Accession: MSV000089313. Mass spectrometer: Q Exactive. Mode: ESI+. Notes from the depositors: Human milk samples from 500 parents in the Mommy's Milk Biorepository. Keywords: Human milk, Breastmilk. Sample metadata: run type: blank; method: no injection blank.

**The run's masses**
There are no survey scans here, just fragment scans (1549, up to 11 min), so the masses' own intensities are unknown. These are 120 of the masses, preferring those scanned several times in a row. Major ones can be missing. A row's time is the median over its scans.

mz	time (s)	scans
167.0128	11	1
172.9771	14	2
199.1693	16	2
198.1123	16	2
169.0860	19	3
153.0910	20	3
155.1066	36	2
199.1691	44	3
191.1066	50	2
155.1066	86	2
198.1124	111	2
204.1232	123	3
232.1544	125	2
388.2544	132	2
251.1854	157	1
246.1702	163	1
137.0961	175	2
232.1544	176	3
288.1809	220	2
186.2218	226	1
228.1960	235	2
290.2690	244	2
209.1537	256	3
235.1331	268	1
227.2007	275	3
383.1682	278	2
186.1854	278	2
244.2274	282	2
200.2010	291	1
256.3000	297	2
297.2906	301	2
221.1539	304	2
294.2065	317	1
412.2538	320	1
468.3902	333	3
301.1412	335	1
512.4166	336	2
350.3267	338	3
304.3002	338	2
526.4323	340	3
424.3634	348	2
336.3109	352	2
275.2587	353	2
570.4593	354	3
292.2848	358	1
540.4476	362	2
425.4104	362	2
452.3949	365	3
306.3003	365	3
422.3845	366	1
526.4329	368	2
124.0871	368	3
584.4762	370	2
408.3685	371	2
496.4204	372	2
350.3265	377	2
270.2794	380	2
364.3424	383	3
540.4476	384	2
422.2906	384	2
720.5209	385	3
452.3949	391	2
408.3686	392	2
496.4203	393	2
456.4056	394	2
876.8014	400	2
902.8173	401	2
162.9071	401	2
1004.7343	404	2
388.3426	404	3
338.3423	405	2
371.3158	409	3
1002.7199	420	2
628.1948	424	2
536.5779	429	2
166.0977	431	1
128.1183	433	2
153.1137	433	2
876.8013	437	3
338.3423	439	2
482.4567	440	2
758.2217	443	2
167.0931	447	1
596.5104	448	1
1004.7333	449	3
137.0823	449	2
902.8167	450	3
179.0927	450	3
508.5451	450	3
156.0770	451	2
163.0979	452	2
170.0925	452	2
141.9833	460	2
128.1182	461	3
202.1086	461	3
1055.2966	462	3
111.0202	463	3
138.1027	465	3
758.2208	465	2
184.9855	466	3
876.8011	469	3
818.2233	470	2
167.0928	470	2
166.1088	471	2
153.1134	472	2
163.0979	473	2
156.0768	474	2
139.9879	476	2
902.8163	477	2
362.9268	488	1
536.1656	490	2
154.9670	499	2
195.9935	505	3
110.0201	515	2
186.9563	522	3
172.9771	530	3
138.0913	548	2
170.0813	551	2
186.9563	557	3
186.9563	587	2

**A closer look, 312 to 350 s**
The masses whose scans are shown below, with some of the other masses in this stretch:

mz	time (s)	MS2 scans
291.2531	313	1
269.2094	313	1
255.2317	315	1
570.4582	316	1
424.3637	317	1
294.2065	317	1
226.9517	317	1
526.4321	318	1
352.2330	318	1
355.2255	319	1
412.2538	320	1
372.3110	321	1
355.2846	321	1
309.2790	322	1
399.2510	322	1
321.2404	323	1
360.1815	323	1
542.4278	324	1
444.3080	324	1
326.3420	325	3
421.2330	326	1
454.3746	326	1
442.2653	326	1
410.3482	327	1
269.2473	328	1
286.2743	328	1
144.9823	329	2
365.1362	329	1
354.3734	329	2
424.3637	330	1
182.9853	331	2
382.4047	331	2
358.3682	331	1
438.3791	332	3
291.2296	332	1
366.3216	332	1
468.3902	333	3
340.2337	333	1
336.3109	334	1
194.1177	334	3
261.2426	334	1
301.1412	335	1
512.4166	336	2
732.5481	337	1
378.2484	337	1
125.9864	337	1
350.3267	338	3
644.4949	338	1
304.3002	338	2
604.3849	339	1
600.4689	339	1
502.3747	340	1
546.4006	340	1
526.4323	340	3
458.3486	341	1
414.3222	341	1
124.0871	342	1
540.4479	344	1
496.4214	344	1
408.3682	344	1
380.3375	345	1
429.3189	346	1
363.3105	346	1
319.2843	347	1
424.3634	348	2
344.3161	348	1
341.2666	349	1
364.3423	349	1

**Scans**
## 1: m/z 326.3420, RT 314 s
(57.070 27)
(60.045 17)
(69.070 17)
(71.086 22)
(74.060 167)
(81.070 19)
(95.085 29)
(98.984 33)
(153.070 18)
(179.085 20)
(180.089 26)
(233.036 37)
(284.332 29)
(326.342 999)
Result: Best ion formula, uncertain: C21H44NO+.
Peak formulas, by exact mass:
- 57.070 C4H9+
- 60.045 C2H6NO+
- 69.070 C5H9+
- 71.086 C5H11+
- 74.060 C3H8NO+
- 81.070 C6H9+
- 95.085 C7H11+
- 284.332 C19H42N+
- 326.342 precursor

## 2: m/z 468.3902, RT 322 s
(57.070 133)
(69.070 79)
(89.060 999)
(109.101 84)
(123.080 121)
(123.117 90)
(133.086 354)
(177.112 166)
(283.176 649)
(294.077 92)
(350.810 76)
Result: Ion C24H54NO7+, likely [M+NH4]+ of C24H50O7; structure open. Class: Organooxygen compounds.
Peak formulas, by exact mass:
- 57.070 C4H9+
- 69.070 C5H9+
- 109.101 C8H13+
- 123.080 C8H11O+
- 123.117 C9H15+
- 283.176 C12H27O7+
Candidates for C24H50O7 [M+NH4]+, with the chance of each:
- 0.15 Hexaethylene glycol monododecyl ether, CCCCCCCCCCCCOCCOCCOCCOCCOCCOCCO
- 0.05 CCCCCCCCCCC(C)OCCOCCOCCOCCOCCOCCO (in silico)
- 0.04 CCCCCCCC(CCCC)OCCOCCOCCOCCOCCOCCO
- 0.76 other

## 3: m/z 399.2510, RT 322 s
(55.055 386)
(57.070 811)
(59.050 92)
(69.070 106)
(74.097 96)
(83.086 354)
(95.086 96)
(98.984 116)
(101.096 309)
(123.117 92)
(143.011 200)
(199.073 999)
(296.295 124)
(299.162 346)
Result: C18H39O7P, seen as [M+H]+; assigned to Tri(butoxyethyl)phosphate, CCCCOCCOP(=O)(OCCOCCCC)OCCOCCCC. Class: Organic phosphoric acids and derivatives.
Peak formulas, by exact mass:
- 55.055 C4H7+
- 57.070 C4H9+ from *CCCC
- 59.050 C3H7O+
- 69.070 C5H9+
- 83.086 C6H11+
- 95.086 C7H11+
- 98.984 H4O4P+
- 101.096 C6H13O+ from *CCOCCCC
- 123.117 C9H15+
- 143.011 C2H8O5P+
- 199.073 C6H16O5P+
- 299.162 C12H28O6P+ from *OP(=O)(OCCOCCCC)OCCOCCCC
Candidates for C18H39O7P [M+H]+, with the chance of each:
- 0.93 Tri(butoxyethyl)phosphate, CCCCOCCOP(=O)(OCCOCCCC)OCCOCCCC
- 0.07 other

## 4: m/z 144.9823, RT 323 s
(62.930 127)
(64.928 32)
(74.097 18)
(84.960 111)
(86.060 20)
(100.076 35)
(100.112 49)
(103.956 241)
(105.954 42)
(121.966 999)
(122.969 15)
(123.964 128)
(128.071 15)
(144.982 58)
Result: Reads as inorganic or metal-containing ion.

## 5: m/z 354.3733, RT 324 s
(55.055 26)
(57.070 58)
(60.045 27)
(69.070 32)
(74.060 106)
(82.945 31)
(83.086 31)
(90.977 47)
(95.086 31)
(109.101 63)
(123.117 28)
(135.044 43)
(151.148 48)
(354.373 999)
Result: Ranked ion formulas (unconfirmed): C23H48NO+, score 0.69. If right, neutral C23H47NO, [M+H]+. If C23H48NO+: fragment formulas: 151.148 C11H19+, 123.117 C9H15+, 109.101 C8H13+, 95.086 C7H11+, 83.086 C6H11+, 74.060 C3H8NO+, 69.070 C5H9+, 60.045 C2H6NO+, 57.070 C4H9+, 55.055 C4H7+.

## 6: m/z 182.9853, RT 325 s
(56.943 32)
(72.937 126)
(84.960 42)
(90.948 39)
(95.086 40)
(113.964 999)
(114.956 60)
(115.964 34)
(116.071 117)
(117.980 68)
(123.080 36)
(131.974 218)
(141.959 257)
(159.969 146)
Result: Reads as inorganic or metal-containing ion.

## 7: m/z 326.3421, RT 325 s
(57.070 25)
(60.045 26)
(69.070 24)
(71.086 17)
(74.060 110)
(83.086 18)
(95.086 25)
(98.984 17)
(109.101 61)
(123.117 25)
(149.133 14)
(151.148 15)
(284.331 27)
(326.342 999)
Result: Ion C21H44NO+, likely [M+H]+ of C21H43NO; structure open.
Peak formulas, by exact mass:
- 57.070 C4H9+
- 60.045 C2H6NO+
- 69.070 C5H9+
- 71.086 C5H11+
- 74.060 C3H8NO+
- 83.086 C6H11+
- 95.086 C7H11+
- 109.101 C8H13+
- 123.117 C9H15+
- 149.133 C11H17+
- 151.148 C11H19+
- 284.331 C19H42N+
- 326.342 precursor

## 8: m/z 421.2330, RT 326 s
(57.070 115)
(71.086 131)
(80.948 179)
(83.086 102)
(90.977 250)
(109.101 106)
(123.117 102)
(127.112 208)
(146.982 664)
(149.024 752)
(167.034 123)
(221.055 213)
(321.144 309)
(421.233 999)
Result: Elutes with scan 3, and the two masses fit one molecule, C18H39O7P, as [M+H]+ there and [M+Na]+ here. That would make the ion C18H39NaO7P+.
Peak formulas, by exact mass:
- 57.070 C4H9+
- 71.086 C5H11+
- 83.086 C6H11+
- 109.101 C8H13+
- 123.117 C9H15+
- 127.112 C8H15O+
- 146.982 C2H5NaO4P+
- 221.055 C6H15NaO5P+
- 321.144 C12H27NaO6P+
- 421.233 precursor

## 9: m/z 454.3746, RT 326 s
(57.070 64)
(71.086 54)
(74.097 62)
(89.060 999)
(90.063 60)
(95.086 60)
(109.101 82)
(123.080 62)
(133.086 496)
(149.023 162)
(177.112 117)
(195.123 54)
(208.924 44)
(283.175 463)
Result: Ion C23H52NO7+, likely [M+NH4]+ of C23H48O7; structure open. Class: Organooxygen compounds.
Peak formulas, by exact mass:
- 57.070 C4H9+
- 71.086 C5H11+
- 89.060 C4H9O2+
- 95.086 C7H11+
- 109.101 C8H13+
- 123.080 C8H11O+
- 133.086 C6H13O3+
- 177.112 C8H17O4+
- 195.123 C8H19O5+
- 283.175 C12H27O7+
Candidates for C23H48O7 [M+NH4]+, with the chance of each:
- 0.13 CCCCCCCCCCCOCCOCCOCCOCCOCCOCCO
- 0.11 CCCCCCCCCC(C)OCCOCCOCCOCCOCCOCCO (in silico)
- 0.03 CCCCCCC(CCCC)OCCOCCOCCOCCOCCOCCO
- 0.03 CCCCCCCCC(CC)OCCOCCOCCOCCOCCOCCO (in silico)
- 0.70 other

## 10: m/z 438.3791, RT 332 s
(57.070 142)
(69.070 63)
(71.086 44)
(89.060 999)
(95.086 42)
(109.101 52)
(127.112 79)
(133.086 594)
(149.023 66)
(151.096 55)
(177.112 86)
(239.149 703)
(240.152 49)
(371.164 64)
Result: Ion C23H52NO6+, likely [M+NH4]+ of C23H48O6; structure open. Class: Organooxygen compounds.
Peak formulas, by exact mass:
- 57.070 C4H9+
- 69.070 C5H9+
- 71.086 C5H11+
- 95.086 C7H11+
- 109.101 C8H13+
- 127.112 C8H15O+
- 151.096 C6H15O4+
- 239.149 C10H23O6+
Candidates for C23H48O6 [M+NH4]+, with the chance of each:
- 0.13 2-[2-[2-[2-(2-tridecoxyethoxy)ethoxy]ethoxy]ethoxy]ethanol, CCCCCCCCCCCCCOCCOCCOCCOCCOCCO
- 0.08 CCCCCCCCCCCC(C)OCCOCCOCCOCCOCCO (in silico)
- 0.03 CCCCCCCC(CCCCC)OCCOCCOCCOCCOCCO
- 0.76 other

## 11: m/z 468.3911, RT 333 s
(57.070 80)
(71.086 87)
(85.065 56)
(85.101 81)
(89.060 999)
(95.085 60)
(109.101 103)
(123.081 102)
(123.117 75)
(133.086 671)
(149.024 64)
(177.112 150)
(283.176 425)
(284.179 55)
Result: Ion C24H54NO7+, likely [M+NH4]+ of C24H50O7; structure open. Class: Organooxygen compounds.
Peak formulas, by exact mass:
- 57.070 C4H9+
- 71.086 C5H11+
- 85.065 C5H9O+
- 85.101 C6H13+
- 95.085 C7H11+
- 109.101 C8H13+
- 123.081 C8H11O+
- 123.117 C9H15+
- 283.176 C12H27O7+
Candidates for C24H50O7 [M+NH4]+, with the chance of each:
- 0.38 Hexaethylene glycol monododecyl ether, CCCCCCCCCCCCOCCOCCOCCOCCOCCOCCO
- 0.05 CCCCCCCCCCC(C)OCCOCCOCCOCCOCCOCCO (in silico)
- 0.57 other

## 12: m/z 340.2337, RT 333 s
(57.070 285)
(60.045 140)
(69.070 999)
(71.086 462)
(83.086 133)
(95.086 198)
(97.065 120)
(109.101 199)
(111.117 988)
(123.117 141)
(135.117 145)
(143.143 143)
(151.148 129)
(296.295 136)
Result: Ranked ion formulas (unconfirmed): C15H34NO7+, score 0.46. Small ions: 143.143 C9H19O+, 135.117 C10H15+, 123.117 C9H15+, 111.117 C8H15+, 109.101 C8H13+, 97.065 C6H9O+, 95.086 C7H11+, 83.086 C6H11+, 71.086 C5H11+, 69.070 C5H9+, 60.045 C2H6NO+, 57.070 C4H9+.

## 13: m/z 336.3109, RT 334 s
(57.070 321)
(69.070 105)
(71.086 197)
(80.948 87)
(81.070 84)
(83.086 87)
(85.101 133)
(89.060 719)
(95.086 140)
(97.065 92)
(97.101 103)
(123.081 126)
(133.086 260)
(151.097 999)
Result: Likely Triethylene Glycol Monododecyl Ether, CCCCCCCCCCCCOCCOCCOCCO or a close isomer (C18H38O4, [M+NH4]+). Class: Organooxygen compounds.
Peak formulas, by exact mass:
- 57.070 C4H9+
- 69.070 C5H9+
- 71.086 C5H11+
- 81.070 C6H9+
- 83.086 C6H11+
- 85.101 C6H13+
- 95.086 C7H11+
- 97.065 C6H9O+
- 97.101 C7H13+
- 123.081 C8H11O+
- 151.097 C6H15O4+

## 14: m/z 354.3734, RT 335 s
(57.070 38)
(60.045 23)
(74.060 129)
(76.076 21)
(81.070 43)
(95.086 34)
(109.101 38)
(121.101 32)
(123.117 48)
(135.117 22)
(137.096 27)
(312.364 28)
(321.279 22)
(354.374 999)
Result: Ion C23H48NO+, likely [M+H]+ of C23H47NO; structure open. A better scan would help confirm this.
Peak formulas, by exact mass:
- 57.070 C4H9+
- 60.045 C2H6NO+
- 74.060 C3H8NO+
- 76.076 C3H10NO+
- 81.070 C6H9+
- 95.086 C7H11+
- 109.101 C8H13+
- 121.101 C9H13+
- 123.117 C9H15+
- 135.117 C10H15+
- 312.364 C21H46N+
- 354.374 precursor

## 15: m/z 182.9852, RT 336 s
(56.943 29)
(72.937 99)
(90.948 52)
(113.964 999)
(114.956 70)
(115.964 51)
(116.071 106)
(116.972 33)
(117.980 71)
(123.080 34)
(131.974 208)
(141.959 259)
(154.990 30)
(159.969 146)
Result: Reads as inorganic or metal-containing ion.

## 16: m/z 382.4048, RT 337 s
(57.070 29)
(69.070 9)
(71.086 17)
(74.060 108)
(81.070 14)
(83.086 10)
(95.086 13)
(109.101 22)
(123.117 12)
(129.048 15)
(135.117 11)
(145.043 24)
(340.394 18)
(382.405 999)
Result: Tentatively N-docosyl-N-methylacetamide, CCCCCCCCCCCCCCCCCCCCCCN(C)C(C)=O or a related isomer (C25H51NO, [M+H]+).
Peak formulas, by exact mass:
- 57.070 C4H9+
- 69.070 C5H9+
- 71.086 C5H11+
- 74.060 C3H8NO+
- 81.070 C6H9+
- 83.086 C6H11+
- 95.086 C7H11+
- 109.101 C8H13+
- 123.117 C9H15+
- 135.117 C10H15+
- 340.394 C23H50N+
- 382.405 precursor
Candidates for C25H51NO [M+H]+, with the chance of each:
- 0.37 N-docosyl-N-methylacetamide, CCCCCCCCCCCCCCCCCCCCCCN(C)C(C)=O
- 0.63 other

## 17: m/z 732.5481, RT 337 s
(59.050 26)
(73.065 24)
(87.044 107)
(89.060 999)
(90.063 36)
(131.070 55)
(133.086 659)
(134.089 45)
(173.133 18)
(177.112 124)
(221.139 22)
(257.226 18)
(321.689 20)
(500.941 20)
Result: Tentatively CCCCCCCCCCCCOCCOCCOCCOCCOCCOCCOCCOCCOCCOCCOCCOCCO or a related isomer (C36H74O13, [M+NH4]+). Class: Organooxygen compounds.
Peak formulas, by exact mass:
- 87.044 C4H7O2+
- 89.060 C4H9O2+
- 131.070 C6H11O3+
- 133.086 C6H13O3+
- 177.112 C8H17O4+

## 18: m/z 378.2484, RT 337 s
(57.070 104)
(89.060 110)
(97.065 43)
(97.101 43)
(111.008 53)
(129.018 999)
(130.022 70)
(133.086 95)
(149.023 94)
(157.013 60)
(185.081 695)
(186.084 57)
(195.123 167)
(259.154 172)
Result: [M+NH4]+ of C18H32O7; best candidate, uncertain: Tributyl citrate, CCCCOC(=O)CC(O)(CC(=O)OCCCC)C(=O)OCCCC. Class: Carboxylic acids and derivatives.
Peak formulas, by exact mass:
- 57.070 C4H9+
- 89.060 C4H9O2+
- 97.065 C6H9O+
- 97.101 C7H13+
- 111.008 C5H3O3+
- 129.018 C5H5O4+
- 133.086 C6H13O3+
- 149.023 C8H5O3+
- 157.013 C6H5O5+
- 185.081 C9H13O4+
- 195.123 C8H19O5+
- 259.154 C13H23O5+
Candidates for C18H32O7 [M+NH4]+, with the chance of each:
- 0.67 Tributyl citrate, CCCCOC(=O)CC(O)(CC(=O)OCCCC)C(=O)OCCCC
- 0.05 tris(2-methylpropyl) 2-hydroxypropane-1,2,3-tricarboxylate, CC(C)COC(=O)CC(O)(CC(=O)OCC(C)C)C(=O)OCC(C)C
- 0.03 dibutyl 2-(1-butylperoxyethenyl)-2-hydroxybutanedioate, C=C(OOCCCC)C(O)(CC(=O)OCCCC)C(=O)OCCCC
- 0.25 other

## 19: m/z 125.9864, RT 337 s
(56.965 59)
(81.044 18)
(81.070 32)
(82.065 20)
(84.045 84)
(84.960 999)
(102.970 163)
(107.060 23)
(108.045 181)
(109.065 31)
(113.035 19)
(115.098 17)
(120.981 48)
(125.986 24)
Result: Probably not a sample metabolite as such: calcium adduct ion, CaC3H4NO2+.

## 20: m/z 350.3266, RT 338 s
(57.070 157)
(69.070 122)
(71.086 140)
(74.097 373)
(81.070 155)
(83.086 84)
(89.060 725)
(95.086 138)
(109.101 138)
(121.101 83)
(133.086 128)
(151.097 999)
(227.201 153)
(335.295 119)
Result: Best ion formula, uncertain: C19H44NO4+.
Peak formulas, by exact mass:
- 57.070 C4H9+
- 69.070 C5H9+
- 71.086 C5H11+
- 81.070 C6H9+
- 83.086 C6H11+
- 95.086 C7H11+
- 109.101 C8H13+
- 121.101 C9H13+
- 151.097 C6H15O4+

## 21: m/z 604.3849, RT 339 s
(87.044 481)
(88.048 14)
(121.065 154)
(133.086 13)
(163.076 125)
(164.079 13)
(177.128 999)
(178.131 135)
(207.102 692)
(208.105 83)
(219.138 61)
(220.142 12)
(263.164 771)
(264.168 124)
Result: [M+NH4]+ of C34H50O8, probably Cc1cc(CCC(=O)OCCOCCOCCOC(=O)CCc2cc(C)c(O)c(C(C)(C)C)c2)cc(C(C)(C)C)c1O. Class: Benzene and substituted derivatives.
Peak formulas, by exact mass:
- 87.044 C4H7O2+
- 121.065 C8H9O+
- 163.076 C10H11O2+
- 177.128 C12H17O+ from *Cc1cc(C)c(O)c(C(C)(C)C)c1
- 207.102 C12H15O3+
- 219.138 C14H19O2+ from *C(=O)CCc1cc(C)c(O)c(C(C)(C)C)c1
- 263.164 C16H23O3+ from *CCOC(=O)CCc1cc(C)c(O)c(C(C)(C)C)c1
Candidates for C34H50O8 [M+NH4]+, with the chance of each:
- 0.85 Cc1cc(CCC(=O)OCCOCCOCCOC(=O)CCc2cc(C)c(O)c(C(C)(C)C)c2)cc(C(C)(C)C)c1O
- 0.15 other

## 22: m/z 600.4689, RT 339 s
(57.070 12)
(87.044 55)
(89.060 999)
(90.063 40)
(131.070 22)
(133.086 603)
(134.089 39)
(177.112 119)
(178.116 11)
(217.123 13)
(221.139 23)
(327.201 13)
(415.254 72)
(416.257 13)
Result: Likely Polidocanol, CCCCCCCCCCCCOCCOCCOCCOCCOCCOCCOCCOCCOCCO or a close isomer (C30H62O10, [M+NH4]+). Class: Organooxygen compounds.
Peak formulas, by exact mass:
- 87.044 C4H7O2+
- 89.060 C4H9O2+
- 133.086 C6H13O3+
- 177.112 C8H17O4+
- 415.254 C18H39O10+

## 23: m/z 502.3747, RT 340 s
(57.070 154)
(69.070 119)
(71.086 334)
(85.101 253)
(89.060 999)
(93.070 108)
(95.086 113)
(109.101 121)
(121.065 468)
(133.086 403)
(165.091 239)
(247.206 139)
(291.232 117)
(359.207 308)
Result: Tentatively CCCCCCCCCc1ccc(OCCOCCOCCOCCOCCOCCO)cc1 or a related isomer (C27H48O7, [M+NH4]+).
Peak formulas, by exact mass:
- 57.070 C4H9+
- 69.070 C5H9+
- 71.086 C5H11+
- 85.101 C6H13+
- 93.070 C7H9+
- 95.086 C7H11+
- 109.101 C8H13+
- 121.065 C8H9O+
- 165.091 C10H13O2+
- 247.206 C17H27O+
- 359.207 C18H31O7+
Candidates for C27H48O7 [M+NH4]+, with the chance of each:
- 0.19 CCCCCCCCCc1ccc(OCCOCCOCCOCCOCCOCCO)cc1
- 0.06 CCCCCCC(C)(C)c1ccc(OCCOCCOCCOCCOCCOCCO)cc1
- 0.03 CCCCCCCCCc1ccccc1OCCOCCOCCOCCOCCOCCO
- 0.72 other

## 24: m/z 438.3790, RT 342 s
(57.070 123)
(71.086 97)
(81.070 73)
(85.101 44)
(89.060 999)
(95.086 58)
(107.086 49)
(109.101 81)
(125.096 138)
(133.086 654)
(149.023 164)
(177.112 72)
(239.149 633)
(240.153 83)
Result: Ion C23H52NO6+, likely [M+NH4]+ of C23H48O6; structure open. Class: Organooxygen compounds.
Peak formulas, by exact mass:
- 57.070 C4H9+
- 71.086 C5H11+
- 81.070 C6H9+
- 85.101 C6H13+
- 95.086 C7H11+
- 107.086 C8H11+
- 109.101 C8H13+
- 125.096 C8H13O+
- 239.149 C10H23O6+
Candidates for C23H48O6 [M+NH4]+, with the chance of each:
- 0.13 2-[2-[2-[2-(2-tridecoxyethoxy)ethoxy]ethoxy]ethoxy]ethanol, CCCCCCCCCCCCCOCCOCCOCCOCCOCCO
- 0.08 CCCCCCCCCCCC(C)OCCOCCOCCOCCOCCO (in silico)
- 0.03 CCCCCCCC(CCCCC)OCCOCCOCCOCCOCCO
- 0.76 other

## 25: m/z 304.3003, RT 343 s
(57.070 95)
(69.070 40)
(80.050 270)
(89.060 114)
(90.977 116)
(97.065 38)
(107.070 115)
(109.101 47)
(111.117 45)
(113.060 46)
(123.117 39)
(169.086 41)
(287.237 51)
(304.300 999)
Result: Tentatively Cetylpyridinium, CCCCCCCCCCCCCCCC[n+]1ccccc1 or a related isomer (C21H38N, [M]+). Class: Pyridines and derivatives.
Peak formulas, by exact mass:
- 57.070 C4H9+
- 69.070 C5H9+
- 80.050 C5H6N+
- 109.101 C8H13+
- 111.117 C8H15+
- 123.117 C9H15+
- 304.300 precursor

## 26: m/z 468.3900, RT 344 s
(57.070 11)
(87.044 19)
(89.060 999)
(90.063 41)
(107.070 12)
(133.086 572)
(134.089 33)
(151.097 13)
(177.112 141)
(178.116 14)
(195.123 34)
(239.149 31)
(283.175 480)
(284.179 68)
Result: Ion C24H54NO7+, likely [M+NH4]+ of C24H50O7; structure open. Class: Organooxygen compounds.
Peak formulas, by exact mass:
- 283.175 C12H27O7+
Candidates for C24H50O7 [M+NH4]+, with the chance of each:
- 0.38 Hexaethylene glycol monododecyl ether, CCCCCCCCCCCCOCCOCCOCCOCCOCCOCCO
- 0.05 CCCCCCCCCCC(C)OCCOCCOCCOCCOCCOCCO (in silico)
- 0.57 other

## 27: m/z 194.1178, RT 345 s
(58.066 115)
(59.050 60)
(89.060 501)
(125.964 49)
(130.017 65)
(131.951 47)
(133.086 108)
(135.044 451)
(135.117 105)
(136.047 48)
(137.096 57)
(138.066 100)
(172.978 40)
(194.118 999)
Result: Composition C11H16NO2+; not identified further.
Peak formulas, by exact mass:
- 58.066 C3H8N+
- 59.050 C3H7O+
- 135.044 C8H7O2+
- 135.117 C10H15+
- 137.096 C9H13O+
- 194.118 precursor
Candidates, with the chance of each:
- 0.22 (3-carboxyphenyl)methyl-trimethylazanium, C[N+](C)(C)Cc1cccc(C(=O)O)c1 as [M]+
- 0.17 (4-carboxyphenyl)methyl-trimethylazanium, C[N+](C)(C)Cc1ccc(C(=O)O)cc1 as [M]+
- 0.11 1,3-Benzodioxolylbutanamine, CCC(N)Cc1ccc2c(c1)OCO2 as [M+H]+
- 0.03 C[N+](C)(C)CC(=O)c1ccc(O)cc1 as [M]+ (in silico)
- 0.47 other

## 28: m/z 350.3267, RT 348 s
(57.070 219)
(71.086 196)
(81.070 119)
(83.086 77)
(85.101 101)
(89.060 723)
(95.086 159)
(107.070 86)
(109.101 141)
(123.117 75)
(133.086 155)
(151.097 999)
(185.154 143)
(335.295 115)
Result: Tentatively 2-[2-(2-tridecoxyethoxy)ethoxy]ethanol, CCCCCCCCCCCCCOCCOCCOCCO or a related isomer (C19H40O4, [M+NH4]+). Class: Organooxygen compounds.
Peak formulas, by exact mass:
- 57.070 C4H9+
- 71.086 C5H11+
- 81.070 C6H9+
- 83.086 C6H11+
- 85.101 C6H13+
- 95.086 C7H11+
- 107.070 C4H11O3+
- 109.101 C8H13+
- 123.117 C9H15+
- 151.097 C6H15O4+
- 185.154 C11H21O2+

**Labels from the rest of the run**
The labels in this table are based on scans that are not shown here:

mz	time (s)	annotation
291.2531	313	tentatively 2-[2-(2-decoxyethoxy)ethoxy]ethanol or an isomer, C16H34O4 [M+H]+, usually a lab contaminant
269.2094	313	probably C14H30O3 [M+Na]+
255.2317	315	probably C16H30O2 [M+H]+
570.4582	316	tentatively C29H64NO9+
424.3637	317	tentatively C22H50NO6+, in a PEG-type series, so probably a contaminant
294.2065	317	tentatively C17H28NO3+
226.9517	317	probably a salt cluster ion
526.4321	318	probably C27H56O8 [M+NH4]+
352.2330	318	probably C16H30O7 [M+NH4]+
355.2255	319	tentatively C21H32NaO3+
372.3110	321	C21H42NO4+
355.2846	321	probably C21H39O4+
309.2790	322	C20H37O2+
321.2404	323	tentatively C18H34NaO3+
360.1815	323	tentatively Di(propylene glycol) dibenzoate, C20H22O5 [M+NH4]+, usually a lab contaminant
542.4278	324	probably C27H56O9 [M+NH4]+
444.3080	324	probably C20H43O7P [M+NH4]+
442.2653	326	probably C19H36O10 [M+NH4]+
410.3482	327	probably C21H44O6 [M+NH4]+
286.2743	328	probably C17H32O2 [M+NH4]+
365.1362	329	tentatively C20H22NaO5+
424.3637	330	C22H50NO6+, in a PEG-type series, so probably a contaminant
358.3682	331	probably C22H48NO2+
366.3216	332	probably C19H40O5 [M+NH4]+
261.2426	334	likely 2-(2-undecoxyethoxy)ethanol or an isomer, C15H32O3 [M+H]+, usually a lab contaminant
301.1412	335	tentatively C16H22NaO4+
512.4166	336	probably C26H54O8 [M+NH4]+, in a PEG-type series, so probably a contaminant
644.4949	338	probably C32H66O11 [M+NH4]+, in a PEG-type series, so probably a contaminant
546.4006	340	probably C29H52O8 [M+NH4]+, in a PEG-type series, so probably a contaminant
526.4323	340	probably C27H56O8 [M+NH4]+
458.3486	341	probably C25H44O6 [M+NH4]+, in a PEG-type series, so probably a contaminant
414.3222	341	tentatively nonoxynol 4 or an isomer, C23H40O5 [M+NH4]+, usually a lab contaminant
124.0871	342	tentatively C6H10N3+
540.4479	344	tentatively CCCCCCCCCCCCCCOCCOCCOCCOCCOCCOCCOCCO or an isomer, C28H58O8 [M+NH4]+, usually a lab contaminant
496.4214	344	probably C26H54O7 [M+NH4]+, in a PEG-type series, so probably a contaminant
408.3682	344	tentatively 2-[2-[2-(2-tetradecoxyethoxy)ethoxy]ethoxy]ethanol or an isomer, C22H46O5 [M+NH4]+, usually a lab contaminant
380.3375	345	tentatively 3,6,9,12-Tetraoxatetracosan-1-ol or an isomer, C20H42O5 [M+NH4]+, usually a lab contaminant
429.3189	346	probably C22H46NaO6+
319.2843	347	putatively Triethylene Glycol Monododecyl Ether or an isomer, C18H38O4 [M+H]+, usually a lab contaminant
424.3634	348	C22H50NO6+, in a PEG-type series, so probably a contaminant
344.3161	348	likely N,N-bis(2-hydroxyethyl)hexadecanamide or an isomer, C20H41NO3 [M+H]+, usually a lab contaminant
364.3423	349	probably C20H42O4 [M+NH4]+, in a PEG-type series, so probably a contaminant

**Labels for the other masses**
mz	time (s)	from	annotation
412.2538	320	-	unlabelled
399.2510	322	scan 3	Tri(butoxyethyl)phosphate, C18H39O7P [M+H]+, usually a lab contaminant
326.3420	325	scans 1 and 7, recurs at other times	probably C21H43NO [M+H]+ (perhaps background, or a peak's tail)
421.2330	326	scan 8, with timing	probably [M+Na]+ of the molecule that gives 399.2510 (Tri(butoxyethyl)phosphate), usually a lab contaminant
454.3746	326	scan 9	probably C23H48O7 [M+NH4]+
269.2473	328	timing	probably [M+H]+ of the molecule that gives 286.2743 (C17H32O2)
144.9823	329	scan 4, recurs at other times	probably an inorganic or metal-containing ion (perhaps background, or a peak's tail)
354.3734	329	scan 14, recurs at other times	probably C23H47NO [M+H]+ (perhaps background, or a peak's tail)
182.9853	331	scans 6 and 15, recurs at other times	probably an inorganic or metal-containing ion (perhaps background, or a peak's tail)
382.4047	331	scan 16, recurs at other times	tentatively N-docosyl-N-methylacetamide or an isomer, C25H51NO [M+H]+ (perhaps background, or a peak's tail)
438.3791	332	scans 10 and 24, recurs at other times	probably C23H48O6 [M+NH4]+ (perhaps background, or a peak's tail)
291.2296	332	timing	probably [M+Na]+ of the molecule that gives 286.2743 (C17H32O2)
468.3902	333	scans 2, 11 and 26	probably C24H50O7 [M+NH4]+, in a PEG-type series, so probably a contaminant
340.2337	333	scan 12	unlabelled
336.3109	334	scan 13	likely Triethylene Glycol Monododecyl Ether or an isomer, C18H38O4 [M+NH4]+, usually a lab contaminant
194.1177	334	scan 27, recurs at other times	C11H16NO2+ (perhaps background, or a peak's tail)
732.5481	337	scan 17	tentatively CCCCCCCCCCCCOCCOCCOCCOCCOCCOCCOCCOCCOCCOCCOCCOCCO or an isomer, C36H74O13 [M+NH4]+, usually a lab contaminant
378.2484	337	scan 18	tentatively Tributyl citrate, C18H32O7 [M+NH4]+, usually a lab contaminant
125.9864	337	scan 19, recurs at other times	probably a calcium adduct ion (perhaps background, or a peak's tail)
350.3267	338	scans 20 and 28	tentatively 2-[2-(2-tridecoxyethoxy)ethoxy]ethanol or an isomer, C19H40O4 [M+NH4]+, usually a lab contaminant
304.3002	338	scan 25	tentatively Cetylpyridinium or an isomer, C21H38N [M]+, usually a lab contaminant
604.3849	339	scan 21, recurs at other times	likely Cc1cc(CCC(=O)OCCOCCOCCOC(=O)CCc2cc(C)c(O)c(C(C)(C)C)c2)cc(C(C)(C)C)c1O, C34H50O8 [M+NH4]+, usually a lab contaminant (perhaps background, or a peak's tail)
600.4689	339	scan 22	likely Polidocanol or an isomer, C30H62O10 [M+NH4]+, usually a lab contaminant
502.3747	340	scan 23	tentatively CCCCCCCCCc1ccc(OCCOCCOCCOCCOCCOCCO)cc1 or an isomer, C27H48O7 [M+NH4]+, usually a lab contaminant
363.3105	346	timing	probably [M+H]+ of the molecule that gives 380.3375 (tentatively 3,6,9,12-Tetraoxatetracosan-1-ol or an isomer), usually a lab contaminant
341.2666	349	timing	probably [M+Na]+ of the molecule that gives 319.2843 (putatively Triethylene Glycol Monododecyl Ether or an isomer), usually a lab contaminant

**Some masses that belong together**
- At 322 s, 2 masses probably come from one molecule, Tri(butoxyethyl)phosphate (C18H39O7P), usually a lab contaminant: 399.2510 [M+H]+ and 421.2330 [M+Na]+.
- At 328 s, 3 masses probably come from one molecule, C17H32O2: 286.2743 [M+NH4]+, 269.2473 [M+H]+ and 291.2296 [M+Na]+.
- At 345 s, 2 masses probably come from one molecule, tentatively 3,6,9,12-Tetraoxatetracosan-1-ol or an isomer (C20H42O5), usually a lab contaminant: 380.3375 [M+NH4]+ and 363.3105 [M+H]+.
- At 347 s, 2 masses probably come from one molecule, putatively Triethylene Glycol Monododecyl Ether or an isomer (C18H38O4), usually a lab contaminant: 319.2843 [M+H]+ and 341.2666 [M+Na]+.